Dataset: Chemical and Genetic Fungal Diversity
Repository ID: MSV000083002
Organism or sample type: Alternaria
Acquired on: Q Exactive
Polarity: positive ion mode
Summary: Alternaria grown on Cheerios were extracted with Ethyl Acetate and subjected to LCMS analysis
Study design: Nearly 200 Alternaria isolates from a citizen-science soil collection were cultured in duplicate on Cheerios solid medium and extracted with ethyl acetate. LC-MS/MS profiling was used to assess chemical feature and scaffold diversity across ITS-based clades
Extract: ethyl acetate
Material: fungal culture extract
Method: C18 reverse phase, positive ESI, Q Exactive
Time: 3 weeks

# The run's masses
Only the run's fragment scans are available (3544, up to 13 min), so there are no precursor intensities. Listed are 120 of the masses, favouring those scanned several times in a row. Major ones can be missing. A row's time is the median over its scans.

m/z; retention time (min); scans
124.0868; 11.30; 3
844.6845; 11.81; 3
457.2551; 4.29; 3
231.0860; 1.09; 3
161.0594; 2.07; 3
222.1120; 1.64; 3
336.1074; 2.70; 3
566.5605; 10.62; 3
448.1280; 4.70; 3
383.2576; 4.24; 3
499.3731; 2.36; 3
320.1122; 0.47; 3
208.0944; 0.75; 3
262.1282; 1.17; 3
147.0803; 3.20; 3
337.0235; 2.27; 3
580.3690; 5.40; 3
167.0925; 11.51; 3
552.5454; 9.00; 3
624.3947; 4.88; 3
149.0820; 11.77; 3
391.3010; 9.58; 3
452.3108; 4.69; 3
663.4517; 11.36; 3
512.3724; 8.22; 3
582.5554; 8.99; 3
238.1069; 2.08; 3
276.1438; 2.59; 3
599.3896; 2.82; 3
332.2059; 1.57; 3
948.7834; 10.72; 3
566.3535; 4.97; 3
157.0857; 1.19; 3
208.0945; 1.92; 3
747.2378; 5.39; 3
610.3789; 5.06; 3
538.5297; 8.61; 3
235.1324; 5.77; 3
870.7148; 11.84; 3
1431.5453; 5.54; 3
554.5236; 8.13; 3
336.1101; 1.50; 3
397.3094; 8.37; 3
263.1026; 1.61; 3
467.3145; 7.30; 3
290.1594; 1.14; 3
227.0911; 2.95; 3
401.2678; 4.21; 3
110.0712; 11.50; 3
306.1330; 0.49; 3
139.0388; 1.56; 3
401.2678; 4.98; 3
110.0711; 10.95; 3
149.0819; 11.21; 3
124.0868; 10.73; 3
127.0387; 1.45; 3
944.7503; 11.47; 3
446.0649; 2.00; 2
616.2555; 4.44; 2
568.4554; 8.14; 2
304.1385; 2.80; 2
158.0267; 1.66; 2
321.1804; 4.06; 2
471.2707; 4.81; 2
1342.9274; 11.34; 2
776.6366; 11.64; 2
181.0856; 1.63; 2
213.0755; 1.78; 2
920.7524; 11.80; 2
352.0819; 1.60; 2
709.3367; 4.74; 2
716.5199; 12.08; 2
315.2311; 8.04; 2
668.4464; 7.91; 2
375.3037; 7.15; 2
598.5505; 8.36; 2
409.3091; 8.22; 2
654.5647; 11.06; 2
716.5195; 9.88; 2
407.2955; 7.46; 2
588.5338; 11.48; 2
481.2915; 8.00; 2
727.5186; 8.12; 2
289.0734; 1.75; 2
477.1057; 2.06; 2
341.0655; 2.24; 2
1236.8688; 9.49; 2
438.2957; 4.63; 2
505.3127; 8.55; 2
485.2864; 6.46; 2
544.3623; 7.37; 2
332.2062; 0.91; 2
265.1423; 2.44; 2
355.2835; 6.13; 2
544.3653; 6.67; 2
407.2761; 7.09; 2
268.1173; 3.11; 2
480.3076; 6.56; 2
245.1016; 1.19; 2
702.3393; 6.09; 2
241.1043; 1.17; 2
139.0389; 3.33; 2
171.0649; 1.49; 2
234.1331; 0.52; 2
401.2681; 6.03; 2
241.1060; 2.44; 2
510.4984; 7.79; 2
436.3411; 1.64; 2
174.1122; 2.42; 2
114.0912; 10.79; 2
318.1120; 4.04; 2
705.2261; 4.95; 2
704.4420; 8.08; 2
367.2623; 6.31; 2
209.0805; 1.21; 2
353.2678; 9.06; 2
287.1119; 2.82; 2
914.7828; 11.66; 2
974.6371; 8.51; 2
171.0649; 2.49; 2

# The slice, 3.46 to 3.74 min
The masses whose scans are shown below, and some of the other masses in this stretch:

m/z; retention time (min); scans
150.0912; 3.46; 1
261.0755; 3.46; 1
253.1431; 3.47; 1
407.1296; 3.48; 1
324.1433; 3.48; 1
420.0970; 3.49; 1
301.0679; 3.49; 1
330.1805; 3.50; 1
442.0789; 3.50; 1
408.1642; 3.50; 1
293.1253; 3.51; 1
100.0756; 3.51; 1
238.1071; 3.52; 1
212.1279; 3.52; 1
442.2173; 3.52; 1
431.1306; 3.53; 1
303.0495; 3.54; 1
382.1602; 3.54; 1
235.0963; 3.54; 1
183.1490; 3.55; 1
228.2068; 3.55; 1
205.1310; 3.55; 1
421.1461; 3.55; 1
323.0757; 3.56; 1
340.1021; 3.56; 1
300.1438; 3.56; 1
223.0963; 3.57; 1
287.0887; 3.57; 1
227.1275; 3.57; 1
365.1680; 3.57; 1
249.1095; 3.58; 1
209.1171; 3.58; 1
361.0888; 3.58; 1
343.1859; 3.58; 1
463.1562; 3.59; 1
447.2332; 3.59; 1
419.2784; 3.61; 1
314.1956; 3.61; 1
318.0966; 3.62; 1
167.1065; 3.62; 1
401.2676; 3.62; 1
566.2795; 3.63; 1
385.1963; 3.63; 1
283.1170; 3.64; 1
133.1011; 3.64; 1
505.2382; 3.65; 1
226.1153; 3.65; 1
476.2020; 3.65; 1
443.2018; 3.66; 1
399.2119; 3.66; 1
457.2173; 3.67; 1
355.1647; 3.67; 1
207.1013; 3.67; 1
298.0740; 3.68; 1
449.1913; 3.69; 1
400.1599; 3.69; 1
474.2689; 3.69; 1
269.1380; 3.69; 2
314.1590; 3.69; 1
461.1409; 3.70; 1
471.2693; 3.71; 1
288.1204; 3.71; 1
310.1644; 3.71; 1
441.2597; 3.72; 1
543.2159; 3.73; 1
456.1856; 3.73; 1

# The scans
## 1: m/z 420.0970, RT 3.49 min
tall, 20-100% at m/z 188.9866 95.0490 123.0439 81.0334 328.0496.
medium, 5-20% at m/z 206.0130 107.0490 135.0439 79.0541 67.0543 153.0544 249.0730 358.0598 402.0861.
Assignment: Ion C15H12F2N9O4+; neutral C15H11F2N9O4, RDBE 14; structure open.
Peaks: 67.0543 = C5H7+; 79.0541 = C6H7+; 81.0334 = C5H5O+; 95.0490 = C6H7O+; 107.0490 = C7H7O+; 123.0439 = C7H7O2+; 135.0439 = C8H7O2+; 153.0544 = C8H9O3+; 206.0130 = C6H4F2N2O4+•; 358.0598 = C13H6F2N9O2+ loss of C2H6O2; 402.0861 = C15H10F2N9O3+ loss of H2O

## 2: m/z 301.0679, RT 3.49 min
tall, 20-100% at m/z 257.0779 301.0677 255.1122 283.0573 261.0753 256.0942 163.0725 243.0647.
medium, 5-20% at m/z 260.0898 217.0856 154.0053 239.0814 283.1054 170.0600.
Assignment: Likely formula C14H14O6 ([M+Na]+, ion C14H14NaO6+). Estimated probability 0.94.
Peaks: 217.0856 = C13H13O3+ loss of CHNaO3; 243.0647 = C14H11O4+; 257.0779 = C13H14NaO4+ loss of CO2; 261.0753 = C14H13O5+ loss of HNaO; 283.0573 = C14H12NaO5+ loss of H2O; 301.0677 = C14H14NaO6+ precursor

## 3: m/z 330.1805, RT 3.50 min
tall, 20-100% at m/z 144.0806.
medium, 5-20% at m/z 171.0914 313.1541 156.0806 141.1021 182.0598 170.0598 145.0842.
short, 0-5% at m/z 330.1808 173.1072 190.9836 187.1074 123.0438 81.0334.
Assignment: Likely formula C18H23N3O3 ([M+H]+, ion C18H24N3O3+). Estimated probability 1.00. Class: Carboxylic acids and derivatives.
Possible structures for C18H23N3O3 [M+H]+ (probability): CC(C)CC(NC(=O)C1Cc2c([nH]c3ccccc23)CN1)C(=O)O (in silico): 0.10; CCC(C)C(NC(=O)C1Cc2c([nH]c3ccccc23)CN1)C(=O)O (in silico): 0.03; not listed: 0.87
Peaks: 141.1021 = C7H13N2O+ loss of C11H11NO2; 144.0806 = C10H10N+ loss of C8H14N2O3; 156.0806 = C11H10N+ loss of C7H14N2O3; 170.0598 = C11H8NO+ loss of C7H16N2O2; 171.0914 = C11H11N2+ loss of C7H13NO3; 173.1072 = C11H13N2+ loss of C7H11NO3; 182.0598 = C12H8NO+ loss of C6H16N2O2; 313.1541 = C18H21N2O3+ loss of NH3; 330.1808 = C18H24N3O3+ precursor

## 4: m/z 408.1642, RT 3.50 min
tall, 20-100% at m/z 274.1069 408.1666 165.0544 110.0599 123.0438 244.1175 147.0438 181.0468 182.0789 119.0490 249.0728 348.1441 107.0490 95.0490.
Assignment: Ion formula probably C20H26NO8+. Estimated probability 0.78.
Peaks: 95.0490 = C6H7O+; 107.0490 = C7H7O+; 110.0599 = C6H8NO+; 119.0490 = C8H7O+; 123.0438 = C7H7O2+; 147.0438 = C9H7O2+; 165.0544 = C9H9O3+; 244.1175 = C11H18NO5+ loss of C9H8O3; 274.1069 = C15H16NO4+ loss of C5H10O4; 348.1441 = C18H22NO6+ loss of C2H4O2; 408.1666 = C20H26NO8+ precursor

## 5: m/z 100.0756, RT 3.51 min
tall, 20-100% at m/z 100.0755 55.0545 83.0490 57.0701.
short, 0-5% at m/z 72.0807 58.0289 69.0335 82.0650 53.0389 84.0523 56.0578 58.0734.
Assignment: Composition C5H10NO+; not identified further. Estimated probability 1.00.
Peaks: 55.0545 = C4H7+ loss of CH3NO; 57.0701 = C4H9+ loss of HNCO; 58.0289 = C2H4NO+ loss of C3H6; 69.0335 = C4H5O+ loss of CH5N; 72.0807 = C4H10N+ loss of CO; 83.0490 = C5H7O+ loss of NH3; 100.0755 = C5H10NO+ precursor

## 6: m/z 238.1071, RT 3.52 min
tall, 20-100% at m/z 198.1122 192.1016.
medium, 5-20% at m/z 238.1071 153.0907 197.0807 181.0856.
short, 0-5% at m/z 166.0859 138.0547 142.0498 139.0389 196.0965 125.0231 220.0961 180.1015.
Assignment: Likely formula C12H15NO4 ([M+H]+, ion C12H16NO4+). Estimated probability 0.78.
Peaks: 153.0907 = C9H13O2+ loss of C3H3NO2; 166.0859 = C9H12NO2+ loss of C3H4O2; 181.0856 = C10H13O3+ loss of C2H3NO; 192.1016 = C11H14NO2+ loss of CH2O2; 197.0807 = C10H13O4+ loss of C2H3N; 238.1071 = C12H16NO4+ precursor

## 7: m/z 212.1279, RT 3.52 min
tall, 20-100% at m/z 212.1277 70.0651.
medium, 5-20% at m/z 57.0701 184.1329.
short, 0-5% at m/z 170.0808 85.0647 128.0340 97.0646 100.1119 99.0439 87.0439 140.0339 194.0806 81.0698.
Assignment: Composition C11H18NO3+; not identified further. Estimated probability 0.99.
Peaks: 57.0701 = C4H9+ loss of C7H9NO3; 70.0651 = C4H8N+ loss of C7H10O3; 85.0647 = C5H9O+ loss of C6H9NO2; 97.0646 = C6H9O+ loss of C5H9NO2; 128.0340 = C5H6NO3+ loss of C6H12; 170.0808 = C8H12NO3+ loss of C3H6; 184.1329 = C10H18NO2+ loss of CO; 212.1277 = C11H18NO3+ precursor

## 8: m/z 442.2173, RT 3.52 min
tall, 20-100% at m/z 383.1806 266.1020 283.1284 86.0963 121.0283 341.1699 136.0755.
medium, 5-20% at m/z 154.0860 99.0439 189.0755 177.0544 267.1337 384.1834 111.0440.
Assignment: Likely formula C20H31N3O8 ([M+H]+, ion C20H32N3O8+). Estimated probability 0.89.
Peaks: 86.0963 = C5H12N+; 99.0439 = C5H7O2+; 111.0440 = C6H7O2+; 121.0283 = C7H5O2+; 136.0755 = C8H10NO+; 154.0860 = C8H12NO2+; 177.0544 = C10H9O3+; 189.0755 = C8H13O5+; 266.1020 = C13H16NO5+ loss of C7H16N2O3; 267.1337 = C13H19N2O4+ loss of C7H13NO4; 283.1284 = C13H19N2O5+ loss of C7H13NO3; 341.1699 = C16H25N2O6+ loss of C4H7NO2; 383.1806 = C18H27N2O7+ loss of C2H5NO

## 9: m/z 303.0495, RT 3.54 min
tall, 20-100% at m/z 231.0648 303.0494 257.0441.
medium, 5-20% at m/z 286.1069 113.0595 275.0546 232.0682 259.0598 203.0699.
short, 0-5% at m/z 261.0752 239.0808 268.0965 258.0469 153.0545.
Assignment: Composition C15H11O7+; not identified further. Estimated probability 1.00.
Peaks: 203.0699 = C12H11O3+ loss of C3O4; 231.0648 = C13H11O4+ loss of C2O3; 257.0441 = C14H9O5+ loss of CH2O2; 259.0598 = C14H11O5+ loss of CO2; 275.0546 = C14H11O6+ loss of CO; 303.0494 = C15H11O7+ precursor

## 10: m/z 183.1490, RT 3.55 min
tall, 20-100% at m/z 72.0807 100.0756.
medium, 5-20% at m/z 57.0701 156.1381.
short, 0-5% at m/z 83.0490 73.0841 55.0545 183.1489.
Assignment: Composition C10H19N2O+; not identified further. Estimated probability 1.00.
Peaks: 57.0701 = C4H9+ loss of C6H10N2O; 72.0807 = C4H10N+ loss of C6H9NO; 83.0490 = C5H7O+ loss of C5H12N2; 100.0756 = C5H10NO+ loss of C5H9N; 156.1381 = C9H18NO+ loss of HCN; 183.1489 = C10H19N2O+ precursor

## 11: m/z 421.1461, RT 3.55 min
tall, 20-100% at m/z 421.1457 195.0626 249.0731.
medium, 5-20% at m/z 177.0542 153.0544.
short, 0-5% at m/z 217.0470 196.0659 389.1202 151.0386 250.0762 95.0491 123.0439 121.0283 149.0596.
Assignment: Likely formula C19H26O9 ([M+Na]+, ion C19H26NaO9+). Estimated probability 0.99.
Peaks: 151.0386 = C8H7O3+; 153.0544 = C8H9O3+; 177.0542 = C10H9O3+; 195.0626 = C8H12NaO4+; 217.0470 = C10H10NaO4+; 249.0731 = C11H14NaO5+ loss of C8H12O4; 389.1202 = C18H22NaO8+ loss of CH4O; 421.1457 = C19H26NaO9+ precursor

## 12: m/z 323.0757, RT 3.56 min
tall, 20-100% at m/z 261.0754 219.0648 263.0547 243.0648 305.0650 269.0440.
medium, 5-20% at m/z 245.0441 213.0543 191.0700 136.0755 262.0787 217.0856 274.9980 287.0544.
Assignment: Likely formula C15H14O8 ([M+H]+, ion C15H15O8+). Estimated probability 0.99.
Possible structures for C15H14O8 [M+H]+ (probability): COc1cc(O)c(C(=O)O)c(C2=CC(=O)OC2(C)CC(=O)O)c1: 0.32; COc1cc(O)c2c(c1)C1(CC(=O)O)OC(=O)CC1(C)OC2=O: 0.08; COc1cc(O)c2c(c1)C(=CC(=O)O)C(C)(CC(=O)O)OC2=O: 0.06; not listed: 0.54
Peaks: 191.0700 = C11H11O3+ loss of C4H4O5; 213.0543 = C13H9O3+ loss of C2H6O5; 217.0856 = C13H13O3+ loss of C2H2O5; 219.0648 = C12H11O4+ loss of C3H4O4; 243.0648 = C14H11O4+ loss of CH4O4; 245.0441 = C13H9O5+ loss of C2H6O3; 261.0754 = C14H13O5+ loss of CH2O3; 263.0547 = C13H11O6+ loss of C2H4O2; 269.0440 = C15H9O5+ loss of 3 H2O; 287.0544 = C15H11O6+ loss of 2 H2O; 305.0650 = C15H13O7+ loss of H2O

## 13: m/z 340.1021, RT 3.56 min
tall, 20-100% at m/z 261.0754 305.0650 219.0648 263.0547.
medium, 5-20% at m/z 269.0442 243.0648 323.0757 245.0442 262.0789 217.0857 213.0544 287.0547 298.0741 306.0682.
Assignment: Comes out with scan 12, and the two masses fit one molecule, C15H14O8, as [M+H]+ there and [M+NH4]+ here. The ion is then C15H18NO8+.
Peaks: 213.0544 = C13H9O3+; 217.0857 = C13H13O3+ loss of C2H5NO5; 219.0648 = C12H11O4+ loss of C3H7NO4; 243.0648 = C14H11O4+; 245.0442 = C13H9O5+; 261.0754 = C14H13O5+ loss of CH5NO3; 263.0547 = C13H11O6+ loss of C2H7NO2; 269.0442 = C15H9O5+; 287.0547 = C15H11O6+ loss of 2 H2O + NH3; 305.0650 = C15H13O7+ loss of H2O + NH3; 323.0757 = C15H15O8+ loss of NH3

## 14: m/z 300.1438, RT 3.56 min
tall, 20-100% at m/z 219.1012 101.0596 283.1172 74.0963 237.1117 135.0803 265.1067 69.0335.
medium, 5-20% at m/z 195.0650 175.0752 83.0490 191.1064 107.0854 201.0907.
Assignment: Composition C14H22NO6+; not identified further. Estimated probability 1.00.
Peaks: 69.0335 = C4H5O+; 83.0490 = C5H7O+; 101.0596 = C5H9O2+ loss of C9H13NO4; 107.0854 = C8H11+ loss of C6H11NO6; 135.0803 = C9H11O+ loss of C5H11NO5; 175.0752 = C11H11O2+; 191.1064 = C12H15O2+ loss of C2H7NO4; 195.0650 = C10H11O4+ loss of C4H11NO2; 201.0907 = C13H13O2+; 219.1012 = C13H15O3+; 237.1117 = C13H17O4+ loss of CH5NO2; 265.1067 = C14H17O5+ loss of H2O + NH3; 283.1172 = C14H19O6+ loss of NH3

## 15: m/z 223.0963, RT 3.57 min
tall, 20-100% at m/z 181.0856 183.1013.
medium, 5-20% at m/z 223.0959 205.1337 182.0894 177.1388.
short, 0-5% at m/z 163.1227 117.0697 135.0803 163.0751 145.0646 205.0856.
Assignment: Composition C12H15O4+; not identified further. Estimated probability 0.99.
Peaks: 117.0697 = C9H9+ loss of C3H6O4; 181.0856 = C10H13O3+ loss of C2H2O; 223.0959 = C12H15O4+ precursor

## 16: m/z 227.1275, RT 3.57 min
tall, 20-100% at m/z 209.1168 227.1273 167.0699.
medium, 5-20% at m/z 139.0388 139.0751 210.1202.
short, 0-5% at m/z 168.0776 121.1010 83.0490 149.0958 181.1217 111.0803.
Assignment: Likely formula C12H18O4 ([M+H]+, ion C12H19O4+). Estimated probability 1.00. Class: Pyrans.
Possible structures for C12H18O4 [M+H]+ (probability): Scopupyrone, COc1cc(C(C)CC(C)O)oc(=O)c1C: 0.31; not listed: 0.69
Peaks: 139.0388 = C7H7O3+ loss of C5H12O; 139.0751 = C8H11O2+ loss of C4H8O2; 167.0699 = C9H11O3+ loss of C3H8O; 209.1168 = C12H17O3+ loss of H2O; 227.1273 = C12H19O4+ precursor

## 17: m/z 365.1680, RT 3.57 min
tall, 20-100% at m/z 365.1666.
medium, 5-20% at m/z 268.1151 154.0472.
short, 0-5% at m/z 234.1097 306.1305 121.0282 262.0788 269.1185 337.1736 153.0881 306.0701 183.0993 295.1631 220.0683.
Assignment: Likely formula C16H26N2O6 ([M+Na]+, ion C16H26N2NaO6+). Estimated probability 0.92.
Peaks: 121.0282 = C7H5O2+; 153.0881 = C7H14NaO2+; 154.0472 = C5H9NNaO3+; 183.0993 = C8H16NaO3+ loss of C8H10N2O3; 234.1097 = C11H17NNaO3+ loss of C5H9NO3; 268.1151 = C11H19NNaO5+ loss of C5H7NO; 306.1305 = C14H21NNaO5+ loss of C2H5NO; 337.1736 = C15H26N2NaO5+ loss of CO; 365.1666 = C16H26N2NaO6+ precursor

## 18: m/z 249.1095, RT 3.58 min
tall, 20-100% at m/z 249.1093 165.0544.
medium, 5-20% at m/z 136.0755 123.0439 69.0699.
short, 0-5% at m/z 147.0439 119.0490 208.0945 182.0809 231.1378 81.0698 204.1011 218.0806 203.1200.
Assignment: Comes out with scan 16, and together they fit one molecule, C12H18O4, as [M+H]+ there and [M+Na]+ here. The ion is then C12H18NaO4+.
Peaks: 69.0699 = C5H9+ loss of C7H9NaO4; 81.0698 = C6H9+ loss of C6H9NaO4; 119.0490 = C8H7O+; 123.0439 = C7H7O2+ loss of C5H11NaO2; 147.0439 = C9H7O2+; 165.0544 = C9H9O3+; 249.1093 = C12H18NaO4+ precursor

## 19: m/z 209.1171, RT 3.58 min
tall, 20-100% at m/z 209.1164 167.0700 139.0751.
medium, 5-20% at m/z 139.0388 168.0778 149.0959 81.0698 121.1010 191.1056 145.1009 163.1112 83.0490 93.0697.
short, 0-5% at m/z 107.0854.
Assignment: Composition C12H17O3+; not identified further. Estimated probability 1.00. Class: Pyrans.
Peaks: 81.0698 = C6H9+ loss of C6H8O3; 83.0490 = C5H7O+ loss of C7H10O2; 93.0697 = C7H9+ loss of C5H8O3; 107.0854 = C8H11+ loss of C4H6O3; 139.0388 = C7H7O3+ loss of C5H10; 139.0751 = C8H11O2+ loss of C4H6O; 145.1009 = C11H13+ loss of CH2O2 + H2O; 149.0959 = C10H13O+ loss of C2H4O2; 163.1112 = C11H15O+ loss of CH2O2; 167.0700 = C9H11O3+ loss of C3H6; 168.0778 = C9H12O3+•; 191.1056 = C12H15O2+ loss of H2O; 209.1164 = C12H17O3+ precursor

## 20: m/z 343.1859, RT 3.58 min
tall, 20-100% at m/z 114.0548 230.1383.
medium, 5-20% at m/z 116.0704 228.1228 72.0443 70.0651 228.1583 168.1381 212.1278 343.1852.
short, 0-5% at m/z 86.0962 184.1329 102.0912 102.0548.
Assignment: Elutes with scan 17, and the two masses fit one molecule, C16H26N2O6, as [M+Na]+ there and [M+H]+ here. That would make the ion C16H27N2O6+.
Peaks: 70.0651 = C4H8N+; 72.0443 = C3H6NO+; 114.0548 = C5H8NO2+; 116.0704 = C5H10NO2+; 168.1381 = C10H18NO+ loss of C6H9NO5; 212.1278 = C11H18NO3+ loss of C5H9NO3; 228.1228 = C11H18NO4+ loss of C5H9NO2; 228.1583 = C12H22NO3+ loss of C4H5NO3; 230.1383 = C11H20NO4+ loss of C5H7NO2; 343.1852 = C16H27N2O6+ precursor

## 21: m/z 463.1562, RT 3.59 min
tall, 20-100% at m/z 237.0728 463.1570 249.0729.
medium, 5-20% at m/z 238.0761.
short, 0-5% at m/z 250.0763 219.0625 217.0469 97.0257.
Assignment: Likely formula C21H28O10 ([M+Na]+, ion C21H28NaO10+). Estimated probability 0.97. Class: Prenol lipids.
Peaks: 237.0728 = C10H14NaO5+; 249.0729 = C11H14NaO5+; 463.1570 = C21H28NaO10+ precursor

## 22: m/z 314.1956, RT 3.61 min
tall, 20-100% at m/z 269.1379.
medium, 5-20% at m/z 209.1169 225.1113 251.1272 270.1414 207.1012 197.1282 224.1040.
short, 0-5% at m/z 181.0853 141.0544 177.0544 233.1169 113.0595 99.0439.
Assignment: Composition C16H28NO5+; not identified further. Estimated probability 0.96.
Peaks: 141.0544 = C7H9O3+ loss of C9H19NO2; 181.0853 = C10H13O3+ loss of C6H15NO2; 209.1169 = C12H17O3+ loss of C4H11NO2; 225.1113 = C12H17O4+ loss of C4H11NO; 251.1272 = C14H19O4+; 269.1379 = C14H21O5+ loss of C2H7N

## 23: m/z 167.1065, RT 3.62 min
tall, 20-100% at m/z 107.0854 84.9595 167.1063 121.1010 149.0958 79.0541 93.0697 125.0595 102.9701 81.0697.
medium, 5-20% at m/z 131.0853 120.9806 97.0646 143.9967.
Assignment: Composition C10H15O2+; not identified further. Estimated probability 1.00.
Peaks: 79.0541 = C6H7+ loss of C4H8O2; 81.0697 = C6H9+ loss of C4H6O2; 93.0697 = C7H9+ loss of C3H6O2; 97.0646 = C6H9O+ loss of C4H6O; 107.0854 = C8H11+ loss of C2H4O2; 125.0595 = C7H9O2+ loss of C3H6; 131.0853 = C10H11+ loss of 2 H2O; 149.0958 = C10H13O+ loss of H2O; 167.1063 = C10H15O2+ precursor

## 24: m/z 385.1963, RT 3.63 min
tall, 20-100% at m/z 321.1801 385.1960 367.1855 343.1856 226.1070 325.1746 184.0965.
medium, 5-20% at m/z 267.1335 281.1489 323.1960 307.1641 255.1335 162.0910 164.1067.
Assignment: Likely formula C18H28N2O7 ([M+H]+, ion C18H29N2O7+). Estimated probability 0.94. Class: Carboxylic acids and derivatives.
Peaks: 162.0910 = C10H12NO+; 164.1067 = C10H14NO+; 184.0965 = C9H14NO3+; 226.1070 = C11H16NO4+ loss of C7H13NO3; 255.1335 = C12H19N2O4+ loss of C6H10O3; 267.1335 = C13H19N2O4+ loss of C5H10O3; 281.1489 = C14H21N2O4+ loss of C4H8O3; 307.1641 = C16H23N2O4+ loss of C2H6O3; 321.1801 = C17H25N2O4+ loss of CH2O2 + H2O; 323.1960 = C17H27N2O4+ loss of CH2O3; 325.1746 = C16H25N2O5+ loss of C2H4O2; 343.1856 = C16H27N2O6+ loss of C2H2O; 367.1855 = C18H27N2O6+ loss of H2O; 385.1960 = C18H29N2O7+ precursor

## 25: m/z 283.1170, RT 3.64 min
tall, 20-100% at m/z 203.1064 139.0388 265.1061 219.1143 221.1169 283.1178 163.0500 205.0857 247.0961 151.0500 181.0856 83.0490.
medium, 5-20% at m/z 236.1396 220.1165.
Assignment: Formula C14H18O6 ([M+H]+), rings plus double bonds: 6. No structure assigned.
Peaks: 83.0490 = C5H7O+; 139.0388 = C7H7O3+ loss of C7H12O3; 181.0856 = C10H13O3+ loss of C4H6O3; 203.1064 = C13H15O2+ loss of CH4O4; 205.0857 = C12H13O3+ loss of C2H6O3; 221.1169 = C13H17O3+ loss of CH2O3; 247.0961 = C14H15O4+ loss of 2 H2O; 265.1061 = C14H17O5+ loss of H2O; 283.1178 = C14H19O6+ precursor

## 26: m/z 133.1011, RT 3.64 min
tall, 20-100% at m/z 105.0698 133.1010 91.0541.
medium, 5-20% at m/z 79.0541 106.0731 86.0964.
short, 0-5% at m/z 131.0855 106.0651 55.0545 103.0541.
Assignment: Composition C10H13+; not identified further. Estimated probability 1.00.
Peaks: 79.0541 = C6H7+ loss of C4H6; 91.0541 = C7H7+ loss of C3H6; 105.0698 = C8H9+ loss of C2H4; 133.1010 = C10H13+ precursor

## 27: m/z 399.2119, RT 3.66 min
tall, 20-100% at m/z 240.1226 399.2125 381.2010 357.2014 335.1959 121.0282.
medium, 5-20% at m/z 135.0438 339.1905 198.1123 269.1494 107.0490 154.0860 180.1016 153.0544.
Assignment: Likely formula C19H30N2O7 ([M+H]+, ion C19H31N2O7+). Estimated probability 0.86.
Peaks: 107.0490 = C7H7O+; 121.0282 = C7H5O2+; 135.0438 = C8H7O2+; 153.0544 = C8H9O3+; 154.0860 = C8H12NO2+; 180.1016 = C10H14NO2+; 198.1123 = C10H16NO3+; 240.1226 = C12H18NO4+ loss of C7H13NO3; 269.1494 = C13H21N2O4+ loss of C6H10O3; 335.1959 = C18H27N2O4+ loss of CH2O2 + H2O; 339.1905 = C17H27N2O5+ loss of C2H4O2; 357.2014 = C17H29N2O6+ loss of C2H2O; 381.2010 = C19H29N2O6+ loss of H2O; 399.2125 = C19H31N2O7+ precursor

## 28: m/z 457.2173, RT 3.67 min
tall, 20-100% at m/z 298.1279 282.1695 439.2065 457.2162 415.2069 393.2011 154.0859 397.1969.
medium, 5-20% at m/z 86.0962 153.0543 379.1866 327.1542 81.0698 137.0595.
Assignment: Likely formula C21H32N2O9 ([M+H]+, ion C21H33N2O9+). Estimated probability 0.95. Class: Carboxylic acids and derivatives.
Peaks: 81.0698 = C6H9+; 86.0962 = C5H12N+; 137.0595 = C8H9O2+; 153.0543 = C8H9O3+; 154.0859 = C8H12NO2+; 282.1695 = C15H24NO4+ loss of C6H9NO5; 298.1279 = C14H20NO6+ loss of C7H13NO3; 327.1542 = C15H23N2O6+ loss of C6H10O3; 379.1866 = C19H27N2O6+ loss of C2H6O3; 393.2011 = C20H29N2O6+ loss of CH2O2 + H2O; 397.1969 = C19H29N2O7+ loss of C2H4O2; 415.2069 = C19H31N2O8+ loss of C2H2O; 439.2065 = C21H31N2O8+ loss of H2O; 457.2162 = C21H33N2O9+ precursor

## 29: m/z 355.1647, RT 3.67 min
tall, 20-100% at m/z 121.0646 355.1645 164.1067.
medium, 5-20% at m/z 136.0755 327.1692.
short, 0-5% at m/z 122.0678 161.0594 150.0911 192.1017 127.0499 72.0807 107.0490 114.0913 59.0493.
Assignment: Likely formula C20H22N2O4 ([M+H]+, ion C20H23N2O4+). Estimated probability 1.00. Class: Carboxylic acids and derivatives.
Possible structures for C20H22N2O4 [M+H]+ (probability): COc1ccc(CC2C(=O)NC(Cc3ccc(O)cc3)C(=O)N2C)cc1 (in silico): 0.22; not listed: 0.78
Peaks: 121.0646 = C8H9O+; 136.0755 = C8H10NO+; 161.0594 = C10H9O2+ loss of C10H14N2O2; 164.1067 = C10H14NO+ loss of C10H9NO3; 327.1692 = C19H23N2O3+ loss of CO; 355.1645 = C20H23N2O4+ precursor

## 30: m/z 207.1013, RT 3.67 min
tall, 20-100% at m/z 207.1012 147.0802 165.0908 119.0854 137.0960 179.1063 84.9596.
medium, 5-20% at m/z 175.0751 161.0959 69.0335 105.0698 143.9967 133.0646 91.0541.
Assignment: Composition C12H15O3+; not identified further. Estimated probability 0.99.
Peaks: 69.0335 = C4H5O+ loss of C8H10O2; 91.0541 = C7H7+ loss of C5H8O3; 105.0698 = C8H9+ loss of C4H6O3; 119.0854 = C9H11+ loss of C3H4O3; 133.0646 = C9H9O+ loss of C3H6O2; 137.0960 = C9H13O+ loss of C3H2O2; 147.0802 = C10H11O+ loss of C2H4O2; 161.0959 = C11H13O+ loss of CH2O2; 165.0908 = C10H13O2+ loss of C2H2O; 175.0751 = C11H11O2+ loss of CH4O; 179.1063 = C11H15O2+ loss of CO; 207.1012 = C12H15O3+ precursor

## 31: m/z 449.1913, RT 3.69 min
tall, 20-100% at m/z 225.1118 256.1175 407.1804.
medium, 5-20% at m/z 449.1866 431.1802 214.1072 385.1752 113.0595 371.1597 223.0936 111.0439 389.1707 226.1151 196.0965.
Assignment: Likely formula C22H28N2O8 ([M+H]+, ion C22H29N2O8+). Estimated probability 0.78.
Peaks: 111.0439 = C6H7O2+; 113.0595 = C6H9O2+; 196.0965 = C10H14NO3+; 214.1072 = C10H16NO4+; 225.1118 = C12H17O4+; 256.1175 = C12H18NO5+ loss of C10H11NO3; 371.1597 = C20H23N2O5+ loss of C2H6O3; 385.1752 = C21H25N2O5+ loss of CH2O2 + H2O; 389.1707 = C20H25N2O6+ loss of C2H4O2; 407.1804 = C20H27N2O7+ loss of C2H2O; 431.1802 = C22H27N2O7+ loss of H2O; 449.1866 = C22H29N2O8+ precursor

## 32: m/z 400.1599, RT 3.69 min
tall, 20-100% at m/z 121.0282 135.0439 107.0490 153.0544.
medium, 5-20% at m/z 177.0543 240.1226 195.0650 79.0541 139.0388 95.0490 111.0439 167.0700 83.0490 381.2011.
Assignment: Ion formula probably C18H26NO9+. Estimated probability 0.72.
Peaks: 79.0541 = C6H7+; 83.0490 = C5H7O+; 95.0490 = C6H7O+; 107.0490 = C7H7O+; 111.0439 = C6H7O2+; 121.0282 = C7H5O2+; 135.0439 = C8H7O2+; 139.0388 = C7H7O3+; 153.0544 = C8H9O3+; 167.0700 = C9H11O3+; 177.0543 = C10H9O3+; 195.0650 = C10H11O4+; 240.1226 = C12H18NO4+ loss of C6H8O5

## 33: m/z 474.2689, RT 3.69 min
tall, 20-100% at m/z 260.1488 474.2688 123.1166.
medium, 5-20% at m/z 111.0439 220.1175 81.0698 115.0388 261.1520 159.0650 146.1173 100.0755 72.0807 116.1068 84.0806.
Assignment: Likely formula C23H39NO9 ([M+H]+, ion C23H40NO9+). Estimated probability 0.91. Class: Carboxylic acids and derivatives.
Possible structures for C23H39NO9 [M+H]+ (probability): COC(=O)CCC(=O)OCCOCCN1C(C)(C)CC(OC(=O)CCC(=O)OC)CC1(C)C (in silico): 0.22; not listed: 0.78
Peaks: 72.0807 = C4H10N+; 81.0698 = C6H9+; 84.0806 = C5H10N+; 100.0755 = C5H10NO+; 111.0439 = C6H7O2+; 115.0388 = C5H7O3+; 116.1068 = C6H14NO+; 123.1166 = C9H15+; 146.1173 = C7H16NO2+; 159.0650 = C7H11O4+; 220.1175 = C9H18NO5+; 260.1488 = C12H22NO5+; 474.2688 = C23H40NO9+ precursor

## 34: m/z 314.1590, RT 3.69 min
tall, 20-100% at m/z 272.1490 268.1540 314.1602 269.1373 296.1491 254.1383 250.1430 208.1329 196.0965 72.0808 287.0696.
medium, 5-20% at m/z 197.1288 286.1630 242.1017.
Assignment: Likely formula C15H23NO6 ([M+H]+, ion C15H24NO6+). Estimated probability 0.84.
Peaks: 72.0808 = C4H10N+; 196.0965 = C10H14NO3+ loss of C5H10O3; 208.1329 = C12H18NO2+ loss of C3H6O4; 242.1017 = C11H16NO5+ loss of C4H8O; 250.1430 = C14H20NO3+ loss of CH2O2 + H2O; 254.1383 = C13H20NO4+ loss of C2H4O2; 268.1540 = C14H22NO4+ loss of CH2O2; 269.1373 = C14H21O5+ loss of CH3NO; 272.1490 = C13H22NO5+ loss of C2H2O; 296.1491 = C15H22NO5+ loss of H2O; 314.1602 = C15H24NO6+ precursor

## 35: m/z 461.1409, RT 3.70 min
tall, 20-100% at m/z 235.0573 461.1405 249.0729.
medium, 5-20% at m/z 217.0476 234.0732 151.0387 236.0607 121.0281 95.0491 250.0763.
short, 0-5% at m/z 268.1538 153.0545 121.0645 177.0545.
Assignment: Likely formula C21H26O10 ([M+Na]+, ion C21H26NaO10+). Estimated probability 0.97.
Peaks: 95.0491 = C6H7O+; 121.0281 = C7H5O2+; 151.0387 = C8H7O3+; 217.0476 = C10H10NaO4+; 235.0573 = C10H12NaO5+; 249.0729 = C11H14NaO5+; 461.1405 = C21H26NaO10+ precursor

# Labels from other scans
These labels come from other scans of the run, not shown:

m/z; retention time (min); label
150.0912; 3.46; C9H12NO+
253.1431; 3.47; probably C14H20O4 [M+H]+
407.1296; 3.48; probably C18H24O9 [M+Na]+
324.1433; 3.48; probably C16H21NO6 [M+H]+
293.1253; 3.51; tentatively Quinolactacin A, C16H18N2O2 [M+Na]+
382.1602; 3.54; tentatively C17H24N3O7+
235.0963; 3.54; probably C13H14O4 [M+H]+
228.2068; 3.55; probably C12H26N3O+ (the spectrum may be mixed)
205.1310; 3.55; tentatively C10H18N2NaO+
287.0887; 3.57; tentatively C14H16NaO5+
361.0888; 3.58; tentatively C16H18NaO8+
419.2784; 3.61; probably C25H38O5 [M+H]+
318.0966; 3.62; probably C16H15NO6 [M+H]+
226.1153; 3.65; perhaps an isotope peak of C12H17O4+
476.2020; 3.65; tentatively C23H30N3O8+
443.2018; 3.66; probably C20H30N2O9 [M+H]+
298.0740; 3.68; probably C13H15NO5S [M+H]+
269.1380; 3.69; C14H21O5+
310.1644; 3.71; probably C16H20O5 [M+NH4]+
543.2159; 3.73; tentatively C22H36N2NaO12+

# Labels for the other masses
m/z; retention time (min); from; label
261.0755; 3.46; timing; probably [M+H-H2O]+ of the molecule that gives 301.0679 (C14H14O6)
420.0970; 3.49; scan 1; C15H12F2N9O4+
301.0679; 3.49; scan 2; probably C14H14O6 [M+Na]+
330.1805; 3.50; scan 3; probably C18H23N3O3 [M+H]+
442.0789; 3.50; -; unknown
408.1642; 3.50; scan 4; tentatively C20H26NO8+
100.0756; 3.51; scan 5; C5H10NO+
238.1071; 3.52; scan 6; probably C12H15NO4 [M+H]+
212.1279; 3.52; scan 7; C11H18NO3+
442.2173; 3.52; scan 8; probably C20H31N3O8 [M+H]+
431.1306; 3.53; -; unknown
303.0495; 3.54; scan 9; C15H11O7+
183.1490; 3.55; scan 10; C10H19N2O+
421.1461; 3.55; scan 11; probably C19H26O9 [M+Na]+
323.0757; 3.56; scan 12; probably C15H14O8 [M+H]+
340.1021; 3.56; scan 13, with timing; probably [M+NH4]+ of the molecule that gives 323.0757 (C15H14O8)
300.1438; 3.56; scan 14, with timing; probably [M+NH4]+ of the molecule that gives 283.1170 (C14H18O6)
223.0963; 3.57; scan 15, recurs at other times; C12H15O4+ (perhaps background, or a peak's tail)
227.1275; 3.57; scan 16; probably C12H18O4 [M+H]+
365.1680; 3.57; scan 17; probably C16H26N2O6 [M+Na]+
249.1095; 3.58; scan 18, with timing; probably [M+Na]+ of the molecule that gives 227.1275 (C12H18O4)
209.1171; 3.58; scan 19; C12H17O3+
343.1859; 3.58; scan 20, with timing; probably [M+H]+ of the molecule that gives 365.1680 (C16H26N2O6)
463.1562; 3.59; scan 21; probably C21H28O10 [M+Na]+
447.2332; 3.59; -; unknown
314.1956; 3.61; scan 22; C16H28NO5+
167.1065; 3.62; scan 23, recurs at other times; C10H15O2+ (perhaps background, or a peak's tail)
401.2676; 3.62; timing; probably [M+H-H2O]+ of the molecule that gives 419.2784 (C25H38O5)
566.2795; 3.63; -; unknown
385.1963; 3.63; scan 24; probably C18H28N2O7 [M+H]+
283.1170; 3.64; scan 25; probably C14H18O6 [M+H]+
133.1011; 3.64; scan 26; C10H13+
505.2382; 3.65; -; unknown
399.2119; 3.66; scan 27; probably C19H30N2O7 [M+H]+
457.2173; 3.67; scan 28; probably C21H32N2O9 [M+H]+
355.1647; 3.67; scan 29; probably C20H22N2O4 [M+H]+
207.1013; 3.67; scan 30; C12H15O3+
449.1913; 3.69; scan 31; probably C22H28N2O8 [M+H]+
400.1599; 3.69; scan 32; tentatively C18H26NO9+
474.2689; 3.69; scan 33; probably C23H39NO9 [M+H]+
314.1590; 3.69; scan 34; probably C15H23NO6 [M+H]+
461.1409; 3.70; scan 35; probably C21H26O10 [M+Na]+
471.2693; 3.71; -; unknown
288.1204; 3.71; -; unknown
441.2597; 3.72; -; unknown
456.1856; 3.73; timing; probably [M+NH4]+ of the molecule that gives 461.1409 (C21H26O10)

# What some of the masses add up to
- At 3.49 min, 2 masses probably come from one molecule, C14H14O6: 301.0679 [M+Na]+ and 261.0755 [M+H-H2O]+.
- At 3.56 min, 2 masses probably come from one molecule, C15H14O8: 323.0757 [M+H]+ and 340.1021 [M+NH4]+.
- At 3.57 min, 2 masses probably come from one molecule, C12H18O4: 227.1275 [M+H]+ and 249.1095 [M+Na]+.
- At 3.57 min, 2 masses probably come from one molecule, C16H26N2O6: 365.1680 [M+Na]+ and 343.1859 [M+H]+.
- At 3.61 min, 2 masses probably come from one molecule, C25H38O5: 419.2784 [M+H]+ and 401.2676 [M+H-H2O]+.
- At 3.64 min, 2 masses probably come from one molecule, C14H18O6: 283.1170 [M+H]+ and 300.1438 [M+NH4]+.
- At 3.70 min, 2 masses probably come from one molecule, C21H26O10: 461.1409 [M+Na]+ and 456.1856 [M+NH4]+.